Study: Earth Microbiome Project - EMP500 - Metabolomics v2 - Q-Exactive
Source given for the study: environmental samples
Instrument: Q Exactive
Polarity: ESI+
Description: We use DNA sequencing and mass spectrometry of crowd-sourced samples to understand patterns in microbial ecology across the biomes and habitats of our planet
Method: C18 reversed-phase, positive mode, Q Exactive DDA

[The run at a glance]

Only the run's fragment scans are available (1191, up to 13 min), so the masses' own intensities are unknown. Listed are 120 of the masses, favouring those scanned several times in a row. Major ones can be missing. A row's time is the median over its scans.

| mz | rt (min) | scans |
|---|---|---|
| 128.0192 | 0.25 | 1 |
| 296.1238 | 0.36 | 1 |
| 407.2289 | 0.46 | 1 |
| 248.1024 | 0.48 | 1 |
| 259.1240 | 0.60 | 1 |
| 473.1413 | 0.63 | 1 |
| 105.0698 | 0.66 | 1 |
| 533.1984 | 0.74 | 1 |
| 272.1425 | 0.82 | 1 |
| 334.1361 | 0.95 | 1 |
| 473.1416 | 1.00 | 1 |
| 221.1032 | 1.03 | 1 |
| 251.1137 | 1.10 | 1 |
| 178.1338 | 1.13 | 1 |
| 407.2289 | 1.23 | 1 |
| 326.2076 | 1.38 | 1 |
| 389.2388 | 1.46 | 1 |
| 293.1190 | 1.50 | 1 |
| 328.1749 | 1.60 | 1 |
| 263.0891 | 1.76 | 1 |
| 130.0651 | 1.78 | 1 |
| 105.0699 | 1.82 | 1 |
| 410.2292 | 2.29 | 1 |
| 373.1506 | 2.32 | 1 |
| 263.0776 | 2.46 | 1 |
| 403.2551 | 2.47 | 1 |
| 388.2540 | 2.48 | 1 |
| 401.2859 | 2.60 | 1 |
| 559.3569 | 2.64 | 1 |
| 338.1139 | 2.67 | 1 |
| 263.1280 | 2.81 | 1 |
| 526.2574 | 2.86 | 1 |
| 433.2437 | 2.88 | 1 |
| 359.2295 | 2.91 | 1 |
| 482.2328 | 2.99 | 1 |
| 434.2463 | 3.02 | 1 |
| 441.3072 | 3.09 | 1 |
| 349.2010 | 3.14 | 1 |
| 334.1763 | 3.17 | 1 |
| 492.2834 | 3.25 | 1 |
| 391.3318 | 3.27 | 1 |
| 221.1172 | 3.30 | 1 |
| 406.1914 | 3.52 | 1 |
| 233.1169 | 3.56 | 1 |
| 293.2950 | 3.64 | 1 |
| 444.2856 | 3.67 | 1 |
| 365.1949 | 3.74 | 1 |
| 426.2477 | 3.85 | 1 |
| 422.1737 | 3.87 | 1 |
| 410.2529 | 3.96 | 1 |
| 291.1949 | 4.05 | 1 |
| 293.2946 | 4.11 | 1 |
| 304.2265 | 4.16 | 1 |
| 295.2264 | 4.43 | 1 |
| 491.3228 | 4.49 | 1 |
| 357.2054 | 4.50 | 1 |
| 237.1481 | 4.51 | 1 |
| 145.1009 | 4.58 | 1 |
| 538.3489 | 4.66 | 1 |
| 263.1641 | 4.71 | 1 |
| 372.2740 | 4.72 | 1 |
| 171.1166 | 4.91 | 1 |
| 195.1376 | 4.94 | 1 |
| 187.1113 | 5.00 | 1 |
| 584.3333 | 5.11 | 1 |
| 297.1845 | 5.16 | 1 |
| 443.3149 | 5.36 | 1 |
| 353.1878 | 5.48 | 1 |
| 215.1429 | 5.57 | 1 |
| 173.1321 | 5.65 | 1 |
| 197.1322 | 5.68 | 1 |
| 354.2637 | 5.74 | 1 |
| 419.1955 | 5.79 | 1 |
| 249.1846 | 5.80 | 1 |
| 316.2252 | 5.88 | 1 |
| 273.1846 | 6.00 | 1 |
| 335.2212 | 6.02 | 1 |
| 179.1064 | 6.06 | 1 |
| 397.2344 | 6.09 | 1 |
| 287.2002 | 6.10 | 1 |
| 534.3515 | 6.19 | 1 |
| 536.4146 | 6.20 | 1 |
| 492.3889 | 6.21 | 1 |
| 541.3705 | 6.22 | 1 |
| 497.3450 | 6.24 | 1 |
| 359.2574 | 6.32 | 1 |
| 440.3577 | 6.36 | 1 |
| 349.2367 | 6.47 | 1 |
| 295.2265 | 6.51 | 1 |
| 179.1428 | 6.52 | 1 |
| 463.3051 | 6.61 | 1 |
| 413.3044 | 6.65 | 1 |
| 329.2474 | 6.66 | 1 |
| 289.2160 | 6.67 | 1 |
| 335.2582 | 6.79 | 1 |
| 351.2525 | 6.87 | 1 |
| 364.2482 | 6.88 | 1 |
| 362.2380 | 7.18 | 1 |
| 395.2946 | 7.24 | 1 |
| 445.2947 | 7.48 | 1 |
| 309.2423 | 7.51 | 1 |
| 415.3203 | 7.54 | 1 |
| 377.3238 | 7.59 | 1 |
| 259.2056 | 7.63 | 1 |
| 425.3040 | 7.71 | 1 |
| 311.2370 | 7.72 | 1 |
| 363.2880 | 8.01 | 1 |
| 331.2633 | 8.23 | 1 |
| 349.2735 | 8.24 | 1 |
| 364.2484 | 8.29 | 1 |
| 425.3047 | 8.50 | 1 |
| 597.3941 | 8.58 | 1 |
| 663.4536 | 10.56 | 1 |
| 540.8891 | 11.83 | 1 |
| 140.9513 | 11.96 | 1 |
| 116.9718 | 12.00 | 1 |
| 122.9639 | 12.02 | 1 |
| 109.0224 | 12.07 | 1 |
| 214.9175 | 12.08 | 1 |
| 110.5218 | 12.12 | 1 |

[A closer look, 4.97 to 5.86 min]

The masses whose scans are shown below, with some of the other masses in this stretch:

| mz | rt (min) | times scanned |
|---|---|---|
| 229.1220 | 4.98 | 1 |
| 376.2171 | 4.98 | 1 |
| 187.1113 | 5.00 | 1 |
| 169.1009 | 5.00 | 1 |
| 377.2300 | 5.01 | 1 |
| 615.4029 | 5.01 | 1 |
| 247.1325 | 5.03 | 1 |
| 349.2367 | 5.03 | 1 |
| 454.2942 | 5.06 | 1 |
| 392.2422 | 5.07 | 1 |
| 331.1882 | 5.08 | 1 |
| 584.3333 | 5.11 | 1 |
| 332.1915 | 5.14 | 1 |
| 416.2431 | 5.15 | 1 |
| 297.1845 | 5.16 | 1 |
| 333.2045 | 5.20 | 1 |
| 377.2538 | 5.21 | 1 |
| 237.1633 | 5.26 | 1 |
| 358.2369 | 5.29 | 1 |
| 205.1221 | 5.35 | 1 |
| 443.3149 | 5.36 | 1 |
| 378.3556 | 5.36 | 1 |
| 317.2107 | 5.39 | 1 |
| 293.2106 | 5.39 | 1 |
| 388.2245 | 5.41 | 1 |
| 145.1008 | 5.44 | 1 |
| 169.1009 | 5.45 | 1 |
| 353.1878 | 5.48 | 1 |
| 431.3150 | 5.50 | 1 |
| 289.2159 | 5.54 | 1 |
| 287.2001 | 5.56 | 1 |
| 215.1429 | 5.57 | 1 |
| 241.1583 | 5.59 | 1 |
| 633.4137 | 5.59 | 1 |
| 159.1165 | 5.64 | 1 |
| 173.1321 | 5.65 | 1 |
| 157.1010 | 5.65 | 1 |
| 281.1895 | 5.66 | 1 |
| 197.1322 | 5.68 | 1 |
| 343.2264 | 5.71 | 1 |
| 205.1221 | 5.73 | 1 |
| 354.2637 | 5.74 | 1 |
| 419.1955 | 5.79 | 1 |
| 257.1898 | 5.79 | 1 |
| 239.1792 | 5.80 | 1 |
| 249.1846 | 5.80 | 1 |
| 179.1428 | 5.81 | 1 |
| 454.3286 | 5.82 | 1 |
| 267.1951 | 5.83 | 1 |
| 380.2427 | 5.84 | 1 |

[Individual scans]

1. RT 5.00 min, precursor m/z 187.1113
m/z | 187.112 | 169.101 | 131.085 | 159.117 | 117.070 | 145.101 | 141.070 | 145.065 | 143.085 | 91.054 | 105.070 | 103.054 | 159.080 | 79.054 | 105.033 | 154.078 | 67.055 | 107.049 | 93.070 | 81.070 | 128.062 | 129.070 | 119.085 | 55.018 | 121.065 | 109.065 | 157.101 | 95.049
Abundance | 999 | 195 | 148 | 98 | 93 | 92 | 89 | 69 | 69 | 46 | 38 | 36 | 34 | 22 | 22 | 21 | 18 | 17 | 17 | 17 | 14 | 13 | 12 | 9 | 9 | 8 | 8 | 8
Ion formula C13H15O+; adduct and structure open.
Annotated peaks:
  m/z 55.018 C3H3O+
  m/z 67.055 C5H7+
  m/z 79.054 C6H7+
  m/z 81.070 C6H9+
  m/z 91.054 C7H7+
  m/z 93.070 C7H9+
  m/z 95.049 C6H7O+
  m/z 103.054 C8H7+
  m/z 105.033 C7H5O+
  m/z 105.070 C8H9+
  m/z 107.049 C7H7O+
  m/z 109.065 C7H9O+
  m/z 117.070 C9H9+
  m/z 119.085 C9H11+
  m/z 121.065 C8H9O+
  m/z 129.070 C10H9+
  m/z 141.070 C11H9+
  m/z 143.085 C11H11+
  m/z 145.065 C10H9O+
  m/z 145.101 C11H13+
  m/z 154.078 C12H10+•
  m/z 157.101 C12H13+
  m/z 159.080 C11H11O+
  m/z 159.117 C12H15+
  m/z 169.101 C13H13+
  m/z 187.112 C13H15O+ precursor

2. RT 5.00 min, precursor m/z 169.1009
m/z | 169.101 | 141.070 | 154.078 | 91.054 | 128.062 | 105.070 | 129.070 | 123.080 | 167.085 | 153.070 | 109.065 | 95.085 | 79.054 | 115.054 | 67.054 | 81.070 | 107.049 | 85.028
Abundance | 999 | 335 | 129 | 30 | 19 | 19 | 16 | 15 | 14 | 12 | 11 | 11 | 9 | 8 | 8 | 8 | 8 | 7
Ion formula C13H13+; adduct and structure open.
Annotated peaks:
  m/z 91.054 C7H7+
  m/z 105.070 C8H9+
  m/z 129.070 C10H9+
  m/z 141.070 C11H9+
  m/z 154.078 C12H10+•
  m/z 169.101 C13H13+ precursor

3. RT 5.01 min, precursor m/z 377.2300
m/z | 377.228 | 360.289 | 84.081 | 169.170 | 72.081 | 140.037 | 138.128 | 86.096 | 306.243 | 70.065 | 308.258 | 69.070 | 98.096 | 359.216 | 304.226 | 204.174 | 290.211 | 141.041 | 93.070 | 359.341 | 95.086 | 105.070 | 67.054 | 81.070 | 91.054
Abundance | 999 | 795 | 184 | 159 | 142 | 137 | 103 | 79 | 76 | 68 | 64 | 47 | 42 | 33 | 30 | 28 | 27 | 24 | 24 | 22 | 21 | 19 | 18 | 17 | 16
Small ions: 169.170 C10H21N2+, 138.128 C9H16N+, 98.096 C6H12N+, 86.096 C5H12N+, 84.081 C5H10N+, 72.081 C4H10N+, 70.065 C4H8N+, 69.070 C5H9+. Often a marker: 84.081 (lysine or pipecolate immonium); isomers are possible.

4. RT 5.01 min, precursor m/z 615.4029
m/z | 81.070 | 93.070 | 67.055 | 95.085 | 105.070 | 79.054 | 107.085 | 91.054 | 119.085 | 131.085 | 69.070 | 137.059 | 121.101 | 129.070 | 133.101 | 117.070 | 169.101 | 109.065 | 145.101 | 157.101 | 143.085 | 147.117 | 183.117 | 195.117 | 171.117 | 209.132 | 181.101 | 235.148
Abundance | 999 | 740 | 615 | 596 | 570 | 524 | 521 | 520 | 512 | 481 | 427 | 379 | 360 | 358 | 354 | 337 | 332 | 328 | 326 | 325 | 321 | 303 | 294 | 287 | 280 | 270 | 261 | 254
Ranked ion formulas (unconfirmed): C40H55O5+ 0.58; C33H60O8P+ 0.27. If right, neutral C40H54O5, [M+H]+. If C40H55O5+: peaks explained: 235.148 C18H19+, 209.132 C16H17+, 195.117 C15H15+, 183.117 C14H15+, 181.101 C14H13+, 171.117 C13H15+, 169.101 C13H13+, 157.101 C12H13+, 147.117 C11H15+, 145.101 C11H13+, 143.085 C11H11+, 137.059 C8H9O2+, 133.101 C10H13+, 129.070 C10H9+, 121.101 C9H13+, 119.085 C9H11+, 117.070 C9H9+, 109.065 C7H9O+, 107.085 C8H11+, 105.070 C8H9+, 95.085 C7H11+, 93.070 C7H9+, 91.054 C7H7+, 81.070 C6H9+, 79.054 C6H7+, 69.070 C5H9+, 67.055 C5H7+.

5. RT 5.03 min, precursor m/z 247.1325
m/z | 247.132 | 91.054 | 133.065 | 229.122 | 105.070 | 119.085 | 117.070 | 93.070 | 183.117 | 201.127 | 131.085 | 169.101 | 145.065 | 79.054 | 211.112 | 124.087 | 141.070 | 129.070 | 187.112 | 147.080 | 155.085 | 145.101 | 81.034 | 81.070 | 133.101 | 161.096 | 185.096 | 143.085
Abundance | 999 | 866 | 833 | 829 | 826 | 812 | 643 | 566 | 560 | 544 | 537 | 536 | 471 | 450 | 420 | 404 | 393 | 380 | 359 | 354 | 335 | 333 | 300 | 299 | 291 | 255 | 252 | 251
Ion formula C15H19O3+; adduct and structure open.
Annotated peaks:
  m/z 79.054 C6H7+
  m/z 81.034 C5H5O+
  m/z 81.070 C6H9+
  m/z 91.054 C7H7+
  m/z 93.070 C7H9+
  m/z 105.070 C8H9+
  m/z 117.070 C9H9+
  m/z 119.085 C9H11+
  m/z 129.070 C10H9+
  m/z 133.065 C9H9O+
  m/z 133.101 C10H13+
  m/z 141.070 C11H9+
  m/z 143.085 C11H11+
  m/z 145.065 C10H9O+
  m/z 145.101 C11H13+
  m/z 147.080 C10H11O+
  m/z 155.085 C12H11+
  m/z 161.096 C11H13O+
  m/z 169.101 C13H13+
  m/z 183.117 C14H15+
  m/z 185.096 C13H13O+
  m/z 187.112 C13H15O+
  m/z 201.127 C14H17O+
  m/z 211.112 C15H15O+
  m/z 229.122 C15H17O2+
  m/z 247.132 C15H19O3+ precursor

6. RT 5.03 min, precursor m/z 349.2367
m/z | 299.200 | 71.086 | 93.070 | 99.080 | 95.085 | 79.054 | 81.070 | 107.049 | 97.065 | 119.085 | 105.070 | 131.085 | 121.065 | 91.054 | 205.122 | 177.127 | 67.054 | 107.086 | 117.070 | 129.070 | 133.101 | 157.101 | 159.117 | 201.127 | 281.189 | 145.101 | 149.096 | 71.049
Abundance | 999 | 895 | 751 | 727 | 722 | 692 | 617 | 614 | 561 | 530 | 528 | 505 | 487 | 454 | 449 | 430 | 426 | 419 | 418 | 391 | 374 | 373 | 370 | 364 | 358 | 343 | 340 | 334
Ion formula C21H33O4+; adduct and structure open.
Annotated peaks:
  m/z 67.054 C5H7+
  m/z 71.049 C4H7O+
  m/z 71.086 C5H11+
  m/z 79.054 C6H7+
  m/z 81.070 C6H9+
  m/z 91.054 C7H7+
  m/z 93.070 C7H9+
  m/z 95.085 C7H11+
  m/z 97.065 C6H9O+
  m/z 99.080 C6H11O+
  m/z 105.070 C8H9+
  m/z 107.049 C7H7O+
  m/z 107.086 C8H11+
  m/z 117.070 C9H9+
  m/z 119.085 C9H11+
  m/z 121.065 C8H9O+
  m/z 129.070 C10H9+
  m/z 133.101 C10H13+
  m/z 145.101 C11H13+
  m/z 149.096 C10H13O+
  m/z 157.101 C12H13+
  m/z 159.117 C12H15+
  m/z 177.127 C12H17O+
  m/z 201.127 C14H17O+
  m/z 205.122 C13H17O2+
  m/z 281.189 C20H25O+
  m/z 299.200 C20H27O2+

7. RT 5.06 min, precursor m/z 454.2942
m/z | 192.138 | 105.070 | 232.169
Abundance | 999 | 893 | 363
Tentative composition C28H40NO4+.
Annotated peaks:
  m/z 105.070 C8H9+
  m/z 192.138 C12H18NO+
  m/z 232.169 C15H22NO+

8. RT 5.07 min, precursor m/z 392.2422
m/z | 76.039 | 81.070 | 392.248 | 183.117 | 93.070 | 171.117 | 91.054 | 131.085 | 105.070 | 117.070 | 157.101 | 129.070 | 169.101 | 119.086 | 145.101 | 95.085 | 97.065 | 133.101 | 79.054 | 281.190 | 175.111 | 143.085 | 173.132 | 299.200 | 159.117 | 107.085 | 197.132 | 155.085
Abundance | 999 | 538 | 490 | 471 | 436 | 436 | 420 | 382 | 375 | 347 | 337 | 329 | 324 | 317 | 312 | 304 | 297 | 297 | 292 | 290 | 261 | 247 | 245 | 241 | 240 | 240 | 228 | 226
Tentatively the lipid FA 20:5;O2 amide of glycine (C22H33NO5, [M+H]+).
Annotated peaks:
  m/z 76.039 C2H6NO2+
  m/z 79.054 C6H7+
  m/z 81.070 C6H9+
  m/z 91.054 C7H7+
  m/z 93.070 C7H9+
  m/z 95.085 C7H11+
  m/z 97.065 C6H9O+
  m/z 105.070 C8H9+
  m/z 107.085 C8H11+
  m/z 117.070 C9H9+
  m/z 119.086 C9H11+
  m/z 129.070 C10H9+
  m/z 133.101 C10H13+
  m/z 143.085 C11H11+
  m/z 145.101 C11H13+
  m/z 155.085 C12H11+
  m/z 157.101 C12H13+
  m/z 159.117 C12H15+
  m/z 169.101 C13H13+
  m/z 171.117 C13H15+
  m/z 173.132 C13H17+
  m/z 175.111 C12H15O+
  m/z 183.117 C14H15+
  m/z 197.132 C15H17+
  m/z 281.190 C20H25O+
  m/z 299.200 C20H27O2+

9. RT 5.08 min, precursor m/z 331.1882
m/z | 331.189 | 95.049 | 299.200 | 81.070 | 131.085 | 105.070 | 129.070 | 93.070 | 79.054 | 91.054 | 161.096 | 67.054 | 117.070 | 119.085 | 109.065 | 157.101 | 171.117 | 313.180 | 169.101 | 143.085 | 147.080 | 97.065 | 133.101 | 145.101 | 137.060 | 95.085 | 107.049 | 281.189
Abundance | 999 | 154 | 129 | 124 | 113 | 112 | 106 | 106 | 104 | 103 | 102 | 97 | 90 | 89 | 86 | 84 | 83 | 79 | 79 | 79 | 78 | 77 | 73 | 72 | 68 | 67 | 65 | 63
Tentative composition C18H28NaO4+.
Annotated peaks:
  m/z 67.054 C5H7+
  m/z 79.054 C6H7+
  m/z 81.070 C6H9+
  m/z 91.054 C7H7+
  m/z 93.070 C7H9+
  m/z 95.049 C6H7O+
  m/z 95.085 C7H11+
  m/z 97.065 C6H9O+
  m/z 105.070 C8H9+
  m/z 107.049 C7H7O+
  m/z 109.065 C7H9O+
  m/z 117.070 C9H9+
  m/z 119.085 C9H11+
  m/z 129.070 C10H9+
  m/z 133.101 C10H13+
  m/z 137.060 C8H9O2+
  m/z 143.085 C11H11+
  m/z 145.101 C11H13+
  m/z 147.080 C10H11O+
  m/z 157.101 C12H13+
  m/z 161.096 C11H13O+
  m/z 169.101 C13H13+
  m/z 171.117 C13H15+
  m/z 331.189 C18H28NaO4+ precursor

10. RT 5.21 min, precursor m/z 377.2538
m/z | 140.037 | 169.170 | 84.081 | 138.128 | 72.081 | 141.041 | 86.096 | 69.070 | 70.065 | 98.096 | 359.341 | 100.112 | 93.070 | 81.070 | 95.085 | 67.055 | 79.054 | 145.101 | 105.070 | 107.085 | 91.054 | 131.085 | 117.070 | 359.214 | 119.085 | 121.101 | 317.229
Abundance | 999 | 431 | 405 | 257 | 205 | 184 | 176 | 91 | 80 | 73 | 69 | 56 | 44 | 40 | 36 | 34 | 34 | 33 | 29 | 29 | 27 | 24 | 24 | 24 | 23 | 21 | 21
Small ions: 169.170 C10H21N2+, 138.128 C9H16N+, 100.112 C6H14N+, 98.096 C6H12N+, 86.096 C5H12N+, 84.081 C5H10N+, 72.081 C4H10N+, 70.065 C4H8N+, 69.070 C5H9+. Often a marker: 86.096 (leucine or isoleucine immonium), 84.081 (lysine or pipecolate immonium); isomers are possible. Ranked ion formulas (unconfirmed): C20H33N4O3+ 0.18.

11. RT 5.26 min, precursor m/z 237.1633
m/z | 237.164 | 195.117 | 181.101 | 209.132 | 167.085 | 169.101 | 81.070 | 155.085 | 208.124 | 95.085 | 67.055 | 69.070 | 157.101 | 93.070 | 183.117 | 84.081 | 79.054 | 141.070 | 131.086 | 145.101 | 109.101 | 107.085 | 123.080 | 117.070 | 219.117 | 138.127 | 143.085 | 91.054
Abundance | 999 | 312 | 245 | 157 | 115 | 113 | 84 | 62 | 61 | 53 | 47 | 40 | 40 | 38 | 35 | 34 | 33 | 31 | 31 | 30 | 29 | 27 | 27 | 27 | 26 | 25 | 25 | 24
Losses from the precursor: C2H4 to 209.132, C3H6 to 195.117, C4H8 to 181.101, C5H8 to 169.101. Small ions: 169.101 C13H13+, 157.101 C12H13+, 155.085 C12H11+, 145.101 C11H13+, 143.085 C11H11+, 141.070 C11H9+, 117.070 C9H9+, 107.085 C8H11+, 93.070 C7H9+, 91.054 C7H7+, 81.070 C6H9+, 79.054 C6H7+, 69.070 C5H9+, 67.055 C5H7+.

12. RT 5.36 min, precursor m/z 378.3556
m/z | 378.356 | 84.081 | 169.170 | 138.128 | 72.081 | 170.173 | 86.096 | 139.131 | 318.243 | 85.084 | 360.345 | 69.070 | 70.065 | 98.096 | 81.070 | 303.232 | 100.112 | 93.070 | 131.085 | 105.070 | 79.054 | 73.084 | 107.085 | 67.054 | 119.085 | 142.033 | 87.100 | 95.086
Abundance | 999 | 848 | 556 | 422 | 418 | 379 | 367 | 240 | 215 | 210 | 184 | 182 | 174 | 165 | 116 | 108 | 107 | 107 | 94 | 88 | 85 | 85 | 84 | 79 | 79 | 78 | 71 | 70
Ion C24H45N2O+, likely [M+H]+ of C24H44N2O; structure open. The selected precursor is its M+1 isotope peak.

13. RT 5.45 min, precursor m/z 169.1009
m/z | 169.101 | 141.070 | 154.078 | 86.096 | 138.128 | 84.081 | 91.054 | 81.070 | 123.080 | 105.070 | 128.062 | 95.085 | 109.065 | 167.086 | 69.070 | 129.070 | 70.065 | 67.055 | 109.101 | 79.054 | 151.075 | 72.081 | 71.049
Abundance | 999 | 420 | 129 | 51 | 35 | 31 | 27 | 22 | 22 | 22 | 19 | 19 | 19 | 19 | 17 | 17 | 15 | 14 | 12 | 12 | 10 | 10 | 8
Losses from the precursor: C2H4 to 141.070. Small ions: 141.070 C11H9+, 91.054 C7H7+, 81.070 C6H9+.

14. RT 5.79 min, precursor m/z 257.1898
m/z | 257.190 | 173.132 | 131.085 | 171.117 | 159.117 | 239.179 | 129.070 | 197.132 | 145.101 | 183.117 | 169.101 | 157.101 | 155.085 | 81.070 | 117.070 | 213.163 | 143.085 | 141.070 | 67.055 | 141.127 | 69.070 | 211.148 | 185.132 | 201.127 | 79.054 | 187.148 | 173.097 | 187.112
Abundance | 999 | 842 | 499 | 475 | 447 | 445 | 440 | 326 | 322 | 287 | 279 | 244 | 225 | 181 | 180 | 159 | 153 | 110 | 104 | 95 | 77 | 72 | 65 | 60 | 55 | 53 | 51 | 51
Ion formula C18H25O+; adduct and structure open.
Annotated peaks:
  m/z 67.055 C5H7+
  m/z 69.070 C5H9+
  m/z 79.054 C6H7+
  m/z 81.070 C6H9+
  m/z 117.070 C9H9+
  m/z 129.070 C10H9+
  m/z 141.070 C11H9+
  m/z 141.127 C9H17O+
  m/z 143.085 C11H11+
  m/z 145.101 C11H13+
  m/z 155.085 C12H11+
  m/z 157.101 C12H13+
  m/z 159.117 C12H15+
  m/z 169.101 C13H13+
  m/z 171.117 C13H15+
  m/z 173.132 C13H17+
  m/z 183.117 C14H15+
  m/z 185.132 C14H17+
  m/z 187.112 C13H15O+
  m/z 187.148 C14H19+
  m/z 197.132 C15H17+
  m/z 201.127 C14H17O+
  m/z 211.148 C16H19+
  m/z 213.163 C16H21+
  m/z 239.179 C18H23+
  m/z 257.190 C18H25O+ precursor

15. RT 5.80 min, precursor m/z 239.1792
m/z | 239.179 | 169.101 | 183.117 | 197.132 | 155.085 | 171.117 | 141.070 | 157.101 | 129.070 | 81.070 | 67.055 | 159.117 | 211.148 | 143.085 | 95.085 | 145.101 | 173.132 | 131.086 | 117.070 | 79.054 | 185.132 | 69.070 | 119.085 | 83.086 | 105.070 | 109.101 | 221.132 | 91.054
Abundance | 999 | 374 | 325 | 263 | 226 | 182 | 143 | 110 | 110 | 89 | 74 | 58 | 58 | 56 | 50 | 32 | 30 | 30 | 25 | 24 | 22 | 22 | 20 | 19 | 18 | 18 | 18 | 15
Ion formula C18H23+; adduct and structure open.
Annotated peaks:
  m/z 67.055 C5H7+
  m/z 69.070 C5H9+
  m/z 79.054 C6H7+
  m/z 81.070 C6H9+
  m/z 83.086 C6H11+
  m/z 91.054 C7H7+
  m/z 95.085 C7H11+
  m/z 105.070 C8H9+
  m/z 109.101 C8H13+
  m/z 117.070 C9H9+
  m/z 119.085 C9H11+
  m/z 129.070 C10H9+
  m/z 141.070 C11H9+
  m/z 143.085 C11H11+
  m/z 145.101 C11H13+
  m/z 155.085 C12H11+
  m/z 157.101 C12H13+
  m/z 159.117 C12H15+
  m/z 169.101 C13H13+
  m/z 171.117 C13H15+
  m/z 173.132 C13H17+
  m/z 183.117 C14H15+
  m/z 185.132 C14H17+
  m/z 197.132 C15H17+
  m/z 211.148 C16H19+
  m/z 239.179 C18H23+ precursor

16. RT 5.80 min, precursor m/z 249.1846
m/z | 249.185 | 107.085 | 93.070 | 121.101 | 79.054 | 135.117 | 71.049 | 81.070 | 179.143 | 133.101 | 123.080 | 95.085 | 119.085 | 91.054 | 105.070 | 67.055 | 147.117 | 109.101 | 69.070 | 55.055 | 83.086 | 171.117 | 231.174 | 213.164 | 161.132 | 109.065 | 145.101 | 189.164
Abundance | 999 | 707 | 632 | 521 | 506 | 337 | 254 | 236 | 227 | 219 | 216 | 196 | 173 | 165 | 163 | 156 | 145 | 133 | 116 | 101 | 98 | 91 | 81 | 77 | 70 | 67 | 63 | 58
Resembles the [M+H]+ spectrum of FA 18:4 (m/z 277.2162); the precursor differs by -C2H4. Formula C16H24O2, [M+H]+. Most simply C2H4 fewer (chain two carbons shorter), position undetermined. The scaffold is a hypothesis.
Annotated peaks:
  m/z 55.055 C4H7+
  m/z 67.055 C5H7+
  m/z 69.070 C5H9+
  m/z 71.049 C4H7O+
  m/z 79.054 C6H7+
  m/z 81.070 C6H9+
  m/z 83.086 C6H11+
  m/z 91.054 C7H7+
  m/z 93.070 C7H9+
  m/z 95.085 C7H11+
  m/z 105.070 C8H9+
  m/z 107.085 C8H11+
  m/z 109.065 C7H9O+
  m/z 109.101 C8H13+
  m/z 119.085 C9H11+
  m/z 121.101 C9H13+
  m/z 123.080 C8H11O+
  m/z 133.101 C10H13+
  m/z 135.117 C10H15+
  m/z 145.101 C11H13+
  m/z 147.117 C11H15+
  m/z 161.132 C12H17+
  m/z 171.117 C13H15+
  m/z 231.174 C16H23O+
  m/z 249.185 C16H25O2+ precursor

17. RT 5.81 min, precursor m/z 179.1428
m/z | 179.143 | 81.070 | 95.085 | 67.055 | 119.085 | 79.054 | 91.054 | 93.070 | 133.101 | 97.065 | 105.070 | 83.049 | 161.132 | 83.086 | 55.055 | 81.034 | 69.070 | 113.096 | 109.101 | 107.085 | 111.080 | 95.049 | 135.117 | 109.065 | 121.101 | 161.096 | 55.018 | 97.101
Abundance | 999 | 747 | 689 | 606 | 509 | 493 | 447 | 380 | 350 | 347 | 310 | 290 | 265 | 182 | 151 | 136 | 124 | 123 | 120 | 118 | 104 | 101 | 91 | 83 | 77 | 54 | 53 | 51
Ion formula C12H19O+; adduct and structure open.
Annotated peaks:
  m/z 55.018 C3H3O+
  m/z 55.055 C4H7+
  m/z 67.055 C5H7+
  m/z 69.070 C5H9+
  m/z 79.054 C6H7+
  m/z 81.034 C5H5O+
  m/z 81.070 C6H9+
  m/z 83.049 C5H7O+
  m/z 83.086 C6H11+
  m/z 91.054 C7H7+
  m/z 93.070 C7H9+
  m/z 95.049 C6H7O+
  m/z 95.085 C7H11+
  m/z 97.065 C6H9O+
  m/z 97.101 C7H13+
  m/z 105.070 C8H9+
  m/z 107.085 C8H11+
  m/z 109.065 C7H9O+
  m/z 109.101 C8H13+
  m/z 111.080 C7H11O+
  m/z 113.096 C7H13O+
  m/z 119.085 C9H11+
  m/z 121.101 C9H13+
  m/z 133.101 C10H13+
  m/z 135.117 C10H15+
  m/z 161.132 C12H17+
  m/z 179.143 C12H19O+ precursor

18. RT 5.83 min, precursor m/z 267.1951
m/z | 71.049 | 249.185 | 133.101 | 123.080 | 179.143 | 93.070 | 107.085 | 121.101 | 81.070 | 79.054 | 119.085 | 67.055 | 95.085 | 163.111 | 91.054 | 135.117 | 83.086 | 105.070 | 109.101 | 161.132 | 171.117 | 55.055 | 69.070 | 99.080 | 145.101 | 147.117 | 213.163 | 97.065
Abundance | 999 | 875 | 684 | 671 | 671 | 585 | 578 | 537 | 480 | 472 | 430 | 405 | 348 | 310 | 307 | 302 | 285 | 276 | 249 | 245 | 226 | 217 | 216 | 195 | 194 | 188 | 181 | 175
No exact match. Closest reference: FA 18:2;O3 ([M+H-2H2O]+ 293.2111), shifted by -26.0157 (-C2H2). Ion formula C16H27O3+. The link is tentative.
Annotated peaks:
  m/z 55.055 C4H7+
  m/z 67.055 C5H7+
  m/z 69.070 C5H9+
  m/z 71.049 C4H7O+
  m/z 79.054 C6H7+
  m/z 81.070 C6H9+
  m/z 83.086 C6H11+
  m/z 91.054 C7H7+
  m/z 93.070 C7H9+
  m/z 95.085 C7H11+
  m/z 97.065 C6H9O+
  m/z 99.080 C6H11O+
  m/z 105.070 C8H9+
  m/z 107.085 C8H11+
  m/z 109.101 C8H13+
  m/z 119.085 C9H11+
  m/z 121.101 C9H13+
  m/z 123.080 C8H11O+
  m/z 133.101 C10H13+
  m/z 135.117 C10H15+
  m/z 145.101 C11H13+
  m/z 147.117 C11H15+
  m/z 161.132 C12H17+
  m/z 163.111 C11H15O+
  m/z 171.117 C13H15+
  m/z 213.163 C16H21+
  m/z 249.185 C16H25O2+

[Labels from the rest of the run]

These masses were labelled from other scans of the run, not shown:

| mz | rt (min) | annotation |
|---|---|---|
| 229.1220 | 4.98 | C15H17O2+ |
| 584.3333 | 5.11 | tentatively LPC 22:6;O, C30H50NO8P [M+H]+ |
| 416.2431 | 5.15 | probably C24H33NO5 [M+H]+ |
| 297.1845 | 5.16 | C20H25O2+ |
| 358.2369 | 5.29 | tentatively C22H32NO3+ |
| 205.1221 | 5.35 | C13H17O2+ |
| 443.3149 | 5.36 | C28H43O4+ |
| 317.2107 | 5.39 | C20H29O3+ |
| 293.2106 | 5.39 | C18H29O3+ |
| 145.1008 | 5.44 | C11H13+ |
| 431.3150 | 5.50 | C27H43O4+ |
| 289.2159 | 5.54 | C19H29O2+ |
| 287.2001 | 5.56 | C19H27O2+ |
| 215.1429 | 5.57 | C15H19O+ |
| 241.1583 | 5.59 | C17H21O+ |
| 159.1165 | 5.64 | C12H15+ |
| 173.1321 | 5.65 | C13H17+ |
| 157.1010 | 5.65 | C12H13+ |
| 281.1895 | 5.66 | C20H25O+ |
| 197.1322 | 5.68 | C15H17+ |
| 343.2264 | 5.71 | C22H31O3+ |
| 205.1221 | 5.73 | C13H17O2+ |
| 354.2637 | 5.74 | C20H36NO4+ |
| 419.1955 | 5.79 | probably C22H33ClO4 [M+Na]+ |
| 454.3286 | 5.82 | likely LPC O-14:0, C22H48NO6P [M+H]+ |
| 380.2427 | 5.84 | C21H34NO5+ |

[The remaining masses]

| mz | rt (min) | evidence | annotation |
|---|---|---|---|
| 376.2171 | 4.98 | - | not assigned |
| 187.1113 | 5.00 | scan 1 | C13H15O+ |
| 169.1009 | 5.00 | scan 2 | C13H13+ |
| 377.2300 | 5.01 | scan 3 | not assigned |
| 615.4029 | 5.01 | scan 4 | not assigned |
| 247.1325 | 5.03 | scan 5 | C15H19O3+ |
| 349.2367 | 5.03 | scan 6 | C21H33O4+ |
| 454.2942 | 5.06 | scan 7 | tentatively C28H40NO4+ |
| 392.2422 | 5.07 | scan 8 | tentatively FA 20:5;O2 amide of glycine, C22H33NO5 [M+H]+ |
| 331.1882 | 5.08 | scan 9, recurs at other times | tentatively C18H28NaO4+ (perhaps background, or a peak's tail) |
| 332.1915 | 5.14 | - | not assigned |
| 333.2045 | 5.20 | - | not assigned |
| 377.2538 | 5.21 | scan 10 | not assigned |
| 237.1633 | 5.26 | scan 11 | not assigned |
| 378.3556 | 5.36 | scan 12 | perhaps an isotope peak of C24H45N2O+ |
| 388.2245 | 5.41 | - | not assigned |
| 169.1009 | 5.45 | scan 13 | not assigned |
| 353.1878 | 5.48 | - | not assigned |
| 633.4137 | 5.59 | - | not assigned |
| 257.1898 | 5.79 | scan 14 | C18H25O+ |
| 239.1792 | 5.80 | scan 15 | C18H23+ |
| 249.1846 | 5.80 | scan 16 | probably C16H24O2 [M+H]+ |
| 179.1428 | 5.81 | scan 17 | C12H19O+ |
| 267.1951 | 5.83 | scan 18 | C16H27O3+ |